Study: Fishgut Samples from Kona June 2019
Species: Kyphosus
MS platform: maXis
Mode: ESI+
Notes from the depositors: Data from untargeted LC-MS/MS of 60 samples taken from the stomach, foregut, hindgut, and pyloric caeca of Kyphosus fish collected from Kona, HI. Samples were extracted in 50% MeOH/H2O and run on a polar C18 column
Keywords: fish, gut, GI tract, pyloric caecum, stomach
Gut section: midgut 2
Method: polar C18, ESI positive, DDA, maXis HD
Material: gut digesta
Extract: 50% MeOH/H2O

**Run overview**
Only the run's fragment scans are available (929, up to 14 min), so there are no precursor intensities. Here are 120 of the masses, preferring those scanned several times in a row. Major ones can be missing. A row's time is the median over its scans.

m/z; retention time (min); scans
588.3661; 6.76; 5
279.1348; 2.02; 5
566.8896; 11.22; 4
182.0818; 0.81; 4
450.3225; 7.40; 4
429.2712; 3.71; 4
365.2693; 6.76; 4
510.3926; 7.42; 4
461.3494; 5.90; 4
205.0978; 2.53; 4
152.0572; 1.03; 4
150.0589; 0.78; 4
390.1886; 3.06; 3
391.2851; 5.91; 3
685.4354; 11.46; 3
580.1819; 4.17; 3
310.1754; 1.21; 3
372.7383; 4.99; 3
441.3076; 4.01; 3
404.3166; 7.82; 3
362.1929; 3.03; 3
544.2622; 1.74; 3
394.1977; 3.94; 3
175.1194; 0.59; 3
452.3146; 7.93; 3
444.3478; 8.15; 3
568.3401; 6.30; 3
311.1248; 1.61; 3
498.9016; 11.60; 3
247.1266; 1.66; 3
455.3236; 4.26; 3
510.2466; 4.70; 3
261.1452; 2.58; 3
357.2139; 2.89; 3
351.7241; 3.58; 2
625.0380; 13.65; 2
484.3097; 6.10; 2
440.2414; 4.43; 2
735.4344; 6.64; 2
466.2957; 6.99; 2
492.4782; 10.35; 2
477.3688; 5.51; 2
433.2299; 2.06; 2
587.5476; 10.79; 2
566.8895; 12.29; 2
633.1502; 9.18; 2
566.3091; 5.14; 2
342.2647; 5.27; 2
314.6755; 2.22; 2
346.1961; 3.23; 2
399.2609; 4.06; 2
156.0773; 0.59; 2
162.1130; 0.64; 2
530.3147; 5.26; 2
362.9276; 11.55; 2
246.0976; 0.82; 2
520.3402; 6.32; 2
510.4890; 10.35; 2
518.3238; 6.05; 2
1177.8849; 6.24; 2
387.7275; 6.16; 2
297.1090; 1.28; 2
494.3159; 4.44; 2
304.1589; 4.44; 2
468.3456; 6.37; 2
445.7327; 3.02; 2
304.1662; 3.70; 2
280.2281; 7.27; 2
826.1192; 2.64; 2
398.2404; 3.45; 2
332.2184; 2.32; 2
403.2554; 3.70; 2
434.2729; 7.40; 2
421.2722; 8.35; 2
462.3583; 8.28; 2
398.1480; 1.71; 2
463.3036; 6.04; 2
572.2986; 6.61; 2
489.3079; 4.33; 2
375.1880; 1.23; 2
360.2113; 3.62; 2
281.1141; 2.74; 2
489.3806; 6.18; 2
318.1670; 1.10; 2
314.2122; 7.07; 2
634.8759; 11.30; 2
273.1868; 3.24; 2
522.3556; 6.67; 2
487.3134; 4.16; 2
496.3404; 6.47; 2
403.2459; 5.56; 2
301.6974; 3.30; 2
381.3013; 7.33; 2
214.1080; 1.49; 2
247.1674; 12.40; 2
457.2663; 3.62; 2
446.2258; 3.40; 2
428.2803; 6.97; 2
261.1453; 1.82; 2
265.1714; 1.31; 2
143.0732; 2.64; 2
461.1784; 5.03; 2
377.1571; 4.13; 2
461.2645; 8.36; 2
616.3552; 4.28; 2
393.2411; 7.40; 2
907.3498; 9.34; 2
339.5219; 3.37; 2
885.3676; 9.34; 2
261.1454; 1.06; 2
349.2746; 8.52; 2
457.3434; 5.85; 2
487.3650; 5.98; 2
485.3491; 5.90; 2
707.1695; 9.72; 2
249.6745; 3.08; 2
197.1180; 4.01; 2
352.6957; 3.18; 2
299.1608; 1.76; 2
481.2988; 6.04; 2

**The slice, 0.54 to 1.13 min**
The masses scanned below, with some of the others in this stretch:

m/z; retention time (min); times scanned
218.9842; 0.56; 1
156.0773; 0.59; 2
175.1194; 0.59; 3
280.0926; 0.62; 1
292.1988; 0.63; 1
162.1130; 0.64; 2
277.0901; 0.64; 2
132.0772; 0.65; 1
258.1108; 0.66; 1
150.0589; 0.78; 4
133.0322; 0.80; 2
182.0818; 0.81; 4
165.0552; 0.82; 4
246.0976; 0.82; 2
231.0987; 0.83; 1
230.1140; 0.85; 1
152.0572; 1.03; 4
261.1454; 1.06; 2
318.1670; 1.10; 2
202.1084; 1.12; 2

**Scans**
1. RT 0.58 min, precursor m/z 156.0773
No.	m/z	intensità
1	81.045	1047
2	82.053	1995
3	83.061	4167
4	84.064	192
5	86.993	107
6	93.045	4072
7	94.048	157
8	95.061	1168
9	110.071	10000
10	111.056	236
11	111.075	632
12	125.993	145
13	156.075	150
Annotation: Putatively histidine (C6H9N3O2, [M+H]+): NC(Cc1cnc[nH]1)C(=O)O. Compound class: Organic acids and derivatives > Carboxylic acids and derivatives.
Peaks:
  81.045 C4H5N2+
  83.061 C4H7N2+
  93.045 C5H5N2+
  95.061 C5H7N2+
  110.071 C5H8N3+ histidine immonium
  111.056 C5H7N2O+

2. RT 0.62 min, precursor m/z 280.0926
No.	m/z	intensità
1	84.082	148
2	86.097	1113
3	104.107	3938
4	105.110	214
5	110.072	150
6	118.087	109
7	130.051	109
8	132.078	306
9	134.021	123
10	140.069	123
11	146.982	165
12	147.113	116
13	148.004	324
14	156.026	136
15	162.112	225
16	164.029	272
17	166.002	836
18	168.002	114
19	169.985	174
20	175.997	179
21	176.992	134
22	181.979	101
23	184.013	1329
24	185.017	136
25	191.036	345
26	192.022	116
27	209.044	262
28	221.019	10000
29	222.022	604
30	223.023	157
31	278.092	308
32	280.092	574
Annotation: Glycero-3-phosphocholine, C[N+](C)(C)CCOP(=O)([O-])OCC(O)CO; C8H20NO6P, [M+Na]+. No standard was run. Likely class: Glycerophospholipids.
Structure candidates for C8H20NO6P [M+Na]+, most likely first:
  Glycero-3-phosphocholine, C[N+](C)(C)CCOP(=O)([O-])OCC(O)CO (0.94)
  not listed (0.06)
Peaks:
  86.097 C5H12N+
  104.107 C5H14NO+ choline
  221.019 C5H11NaO6P+
  280.092 precursor

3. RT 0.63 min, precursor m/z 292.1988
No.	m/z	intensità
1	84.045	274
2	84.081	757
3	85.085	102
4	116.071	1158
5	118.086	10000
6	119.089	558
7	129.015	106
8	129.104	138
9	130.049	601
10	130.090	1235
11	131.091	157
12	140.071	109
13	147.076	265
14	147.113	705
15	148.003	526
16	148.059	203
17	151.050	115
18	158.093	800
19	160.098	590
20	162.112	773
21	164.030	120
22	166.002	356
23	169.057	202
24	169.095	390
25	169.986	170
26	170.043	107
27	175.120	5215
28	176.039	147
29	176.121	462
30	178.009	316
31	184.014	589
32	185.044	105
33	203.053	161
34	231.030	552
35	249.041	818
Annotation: Small ions: 158.093 C6H12N3O2+, 147.113 C6H15N2O2+, 118.086 C5H12NO2+, 116.071 C5H10NO2+, 84.081 C5H10N+. Ranked ion formulas (unconfirmed): C11H26N5O4+, score 0.14. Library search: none.

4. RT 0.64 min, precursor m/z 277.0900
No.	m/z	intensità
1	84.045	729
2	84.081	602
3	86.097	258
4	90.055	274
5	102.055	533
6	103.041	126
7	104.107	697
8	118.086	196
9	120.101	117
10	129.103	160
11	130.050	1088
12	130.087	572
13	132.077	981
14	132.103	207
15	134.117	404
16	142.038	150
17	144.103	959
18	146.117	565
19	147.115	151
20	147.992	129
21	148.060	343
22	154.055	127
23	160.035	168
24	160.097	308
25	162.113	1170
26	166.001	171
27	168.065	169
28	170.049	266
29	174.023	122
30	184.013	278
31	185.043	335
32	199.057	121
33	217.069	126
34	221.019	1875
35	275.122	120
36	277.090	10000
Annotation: Small ions: 130.087 C6H12NO2+, 130.050 C5H8NO3+, 129.103 C6H13N2O+, 118.086 C5H12NO2+, 102.055 C4H8NO2+, 90.055 C3H8NO2+, 86.097 C5H12N+, 84.081 C5H10N+, 84.045 C4H6NO+. Often a marker: 84.081 (lysine or pipecolate immonium), 84.045 (glutamate or glutamine fragment); isomers are possible. Formula: undetermined. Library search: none.

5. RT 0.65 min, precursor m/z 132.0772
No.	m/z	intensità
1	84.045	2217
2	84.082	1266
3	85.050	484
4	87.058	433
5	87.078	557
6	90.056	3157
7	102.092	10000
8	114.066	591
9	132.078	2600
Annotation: Best ion formula, uncertain: C4H10N3O2+.

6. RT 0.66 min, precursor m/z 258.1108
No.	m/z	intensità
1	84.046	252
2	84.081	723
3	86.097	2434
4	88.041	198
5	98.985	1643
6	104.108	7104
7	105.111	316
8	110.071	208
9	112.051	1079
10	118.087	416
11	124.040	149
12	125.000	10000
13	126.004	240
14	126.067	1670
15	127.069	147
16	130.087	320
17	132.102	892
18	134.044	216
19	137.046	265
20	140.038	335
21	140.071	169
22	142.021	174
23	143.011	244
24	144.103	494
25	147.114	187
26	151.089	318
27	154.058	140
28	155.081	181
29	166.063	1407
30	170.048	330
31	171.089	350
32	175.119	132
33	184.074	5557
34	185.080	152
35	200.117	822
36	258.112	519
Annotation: Appears at about the same time as scan 2, and together they fit one molecule, C8H20NO6P, as [M+Na]+ there and [M+H]+ here. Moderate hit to Glycero-3-phosphocholine, C[N+](C)(C)CCOP(=O)([O-])OCC(O)CO; C8H20NO6P as [M+H]+. The formula is firmer than the structure. Class: Lipids and lipid-like molecules > Glycerophospholipids.
Peaks:
  86.097 C5H12N+
  98.985 H4O4P+
  104.108 C5H14NO+
  125.000 C2H6O4P+
  166.063 C5H13NO3P+
  184.074 C5H15NO4P+
  258.112 precursor

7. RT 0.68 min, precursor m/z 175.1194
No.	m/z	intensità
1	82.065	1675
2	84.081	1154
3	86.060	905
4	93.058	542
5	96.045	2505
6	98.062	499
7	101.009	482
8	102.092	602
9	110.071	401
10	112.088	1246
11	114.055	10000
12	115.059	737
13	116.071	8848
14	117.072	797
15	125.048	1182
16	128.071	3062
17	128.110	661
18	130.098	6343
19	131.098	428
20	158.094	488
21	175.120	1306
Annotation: Composition C6H15N4O2+; not identified further.
Peaks:
  82.065 C5H8N+
  84.081 C5H10N+
  86.060 C4H8NO+
  96.045 C5H6NO+
  102.092 C5H12NO+
  112.088 C5H10N3+
  114.055 C5H8NO2+
  116.071 C5H10NO2+
  130.098 C5H12N3O+
  175.120 precursor

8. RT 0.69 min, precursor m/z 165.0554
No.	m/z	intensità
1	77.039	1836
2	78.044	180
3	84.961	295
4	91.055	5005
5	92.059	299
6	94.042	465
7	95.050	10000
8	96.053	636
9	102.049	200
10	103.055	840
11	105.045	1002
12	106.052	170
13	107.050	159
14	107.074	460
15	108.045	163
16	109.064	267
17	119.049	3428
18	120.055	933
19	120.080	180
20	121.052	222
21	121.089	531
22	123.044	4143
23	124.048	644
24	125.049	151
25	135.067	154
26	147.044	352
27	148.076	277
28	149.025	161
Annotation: Composition C9H9O3+; not identified further.
Peaks:
  77.039 C6H5+
  91.055 C7H7+
  95.050 C6H7O+
  103.055 C8H7+
  119.049 C8H7O+
  123.044 C7H7O2+

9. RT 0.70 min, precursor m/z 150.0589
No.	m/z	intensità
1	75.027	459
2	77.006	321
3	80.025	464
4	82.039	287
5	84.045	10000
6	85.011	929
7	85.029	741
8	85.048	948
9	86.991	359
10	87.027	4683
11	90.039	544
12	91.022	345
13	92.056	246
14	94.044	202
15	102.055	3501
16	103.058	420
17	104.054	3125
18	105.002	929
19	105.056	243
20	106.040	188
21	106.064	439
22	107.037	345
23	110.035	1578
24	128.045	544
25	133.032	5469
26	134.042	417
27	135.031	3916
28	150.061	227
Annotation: Composition C5H12NO2S+; not identified further.
Peaks:
  75.027 C3H7S+
  84.045 C4H6NO+
  85.011 C4H5S+
  85.029 C4H5O2+
  87.027 C4H7S+
  102.055 C4H8NO2+
  104.054 C4H10NS+
  133.032 C5H9O2S+

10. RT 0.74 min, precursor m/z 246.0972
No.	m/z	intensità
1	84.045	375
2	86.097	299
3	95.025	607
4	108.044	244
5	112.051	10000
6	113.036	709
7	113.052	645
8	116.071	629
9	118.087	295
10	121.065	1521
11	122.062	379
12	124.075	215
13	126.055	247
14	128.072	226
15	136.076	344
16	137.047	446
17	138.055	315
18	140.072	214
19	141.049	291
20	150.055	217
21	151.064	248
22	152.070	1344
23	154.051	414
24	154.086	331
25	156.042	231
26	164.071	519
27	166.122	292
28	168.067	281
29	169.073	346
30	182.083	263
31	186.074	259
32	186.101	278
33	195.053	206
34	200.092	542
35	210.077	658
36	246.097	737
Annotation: C10H16NO6+; most likely C10H15NO6 as [M+H]+. No structure assigned.

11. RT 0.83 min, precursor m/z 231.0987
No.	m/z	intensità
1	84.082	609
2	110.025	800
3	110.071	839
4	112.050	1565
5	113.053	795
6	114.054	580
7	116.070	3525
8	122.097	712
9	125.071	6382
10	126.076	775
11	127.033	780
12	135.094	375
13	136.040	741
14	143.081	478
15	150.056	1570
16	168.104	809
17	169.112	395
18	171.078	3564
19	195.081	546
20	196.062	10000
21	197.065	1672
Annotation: C9H15N2O5+; most likely C9H14N2O5 as [M+H]+. No structure assigned. Likely class: Carboxylic acids and derivatives.
Structure candidates for C9H14N2O5 [M+H]+, most likely first:
  Aspartyl-proline, NC(CC(=O)O)C(=O)N1CCCC1C(=O)O (0.27)
  not listed (0.73)
Peaks:
  84.082 C5H10N+
  114.054 C5H8NO2+
  116.070 C5H10NO2+
  122.097 C8H12N+
  125.071 C6H9N2O+
  136.040 C7H6NO2+
  143.081 C6H11N2O2+
  150.056 C8H8NO2+
  171.078 C7H11N2O3+
  196.062 C9H10NO4+

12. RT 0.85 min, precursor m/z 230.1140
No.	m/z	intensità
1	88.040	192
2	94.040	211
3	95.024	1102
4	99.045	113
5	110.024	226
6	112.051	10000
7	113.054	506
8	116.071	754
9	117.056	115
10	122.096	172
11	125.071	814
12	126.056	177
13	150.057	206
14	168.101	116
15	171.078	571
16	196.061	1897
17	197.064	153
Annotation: C9H16N3O4+; most likely C9H15N3O4 as [M+H]+. No structure assigned. Likely class: Carboxylic acids and derivatives.
Structure candidates for C9H15N3O4 [M+H]+, most likely first:
  asparagylproline, NC(=O)CC(N)C(=O)N1CCCC1C(=O)O (0.52)
  not listed (0.48)
Peaks:
  95.024 C4H3N2O+
  112.051 C4H6N3O+
  116.071 C5H10NO2+
  125.071 C6H9N2O+
  171.078 C7H11N2O3+

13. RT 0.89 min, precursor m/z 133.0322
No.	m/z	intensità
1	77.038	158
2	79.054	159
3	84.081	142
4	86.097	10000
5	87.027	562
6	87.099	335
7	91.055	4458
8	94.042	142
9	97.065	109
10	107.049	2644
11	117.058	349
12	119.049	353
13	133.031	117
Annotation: Formula: undetermined. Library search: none.

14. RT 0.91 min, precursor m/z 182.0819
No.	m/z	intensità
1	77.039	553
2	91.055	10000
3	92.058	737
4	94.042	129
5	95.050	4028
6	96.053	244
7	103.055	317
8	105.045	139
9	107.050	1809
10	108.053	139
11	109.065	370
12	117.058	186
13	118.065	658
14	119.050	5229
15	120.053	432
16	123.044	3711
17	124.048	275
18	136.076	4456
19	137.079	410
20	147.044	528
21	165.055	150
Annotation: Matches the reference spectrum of Tyrosine. Formula C9H11NO3, ion [M+H]+, structure NC(Cc1ccc(O)cc1)C(=O)O. Belongs to Carboxylic acids and derivatives.
Peaks:
  77.039 C6H5+ phenyl
  91.055 C7H7+ benzyl/tropylium
  95.050 C6H7O+
  107.050 C7H7O+ hydroxybenzyl
  109.065 C7H9O+
  119.050 C8H7O+
  123.044 C7H7O2+
  136.076 C8H10NO+ tyrosine immonium
  147.044 C9H7O2+
  165.055 C9H9O3+

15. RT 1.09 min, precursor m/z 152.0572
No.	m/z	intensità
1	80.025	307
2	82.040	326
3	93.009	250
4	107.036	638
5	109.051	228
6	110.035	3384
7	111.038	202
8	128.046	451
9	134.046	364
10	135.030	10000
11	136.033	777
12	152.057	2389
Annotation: Neutral formula C5H5N5O ([M+H]+); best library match guanine, SMILES Nc1nc(=O)c2[nH]cnc2[nH]1. Could also be Isoguanine (Nc1nc(=O)[nH]c2nc[nH]c12). Compound class: Organoheterocyclic compounds / Imidazopyrimidines.
Peaks:
  109.051 C4H5N4+
  110.035 C4H4N3O+
  134.046 C5H4N5+
  135.030 C5H3N4O+
  152.057 precursor

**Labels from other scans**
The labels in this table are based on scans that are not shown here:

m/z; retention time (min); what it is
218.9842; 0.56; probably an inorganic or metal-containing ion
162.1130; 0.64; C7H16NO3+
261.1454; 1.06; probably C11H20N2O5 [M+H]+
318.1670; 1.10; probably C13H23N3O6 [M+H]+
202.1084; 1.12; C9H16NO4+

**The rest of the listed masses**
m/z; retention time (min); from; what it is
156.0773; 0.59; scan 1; putatively histidine, C6H9N3O2 [M+H]+
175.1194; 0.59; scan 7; C6H15N4O2+
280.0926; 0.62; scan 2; Glycero-3-phosphocholine, C8H20NO6P [M+Na]+
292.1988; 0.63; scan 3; unknown
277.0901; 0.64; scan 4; unknown
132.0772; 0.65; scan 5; tentatively C4H10N3O2+
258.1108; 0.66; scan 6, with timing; probably [M+H]+ of the molecule that gives 280.0926 (Glycero-3-phosphocholine)
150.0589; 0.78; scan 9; C5H12NO2S+
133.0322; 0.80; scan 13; unknown
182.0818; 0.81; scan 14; putatively Tyrosine, C9H11NO3 [M+H]+
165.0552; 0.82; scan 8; C9H9O3+
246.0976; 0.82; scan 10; probably C10H15NO6 [M+H]+
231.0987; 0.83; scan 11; probably C9H14N2O5 [M+H]+
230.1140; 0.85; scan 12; probably C9H15N3O4 [M+H]+
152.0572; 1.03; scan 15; putatively guanine or an isomer, C5H5N5O [M+H]+

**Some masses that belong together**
- At 0.62 min, 2 masses probably come from one molecule, Glycero-3-phosphocholine (C8H20NO6P): 280.0926 [M+Na]+ and 258.1108 [M+H]+.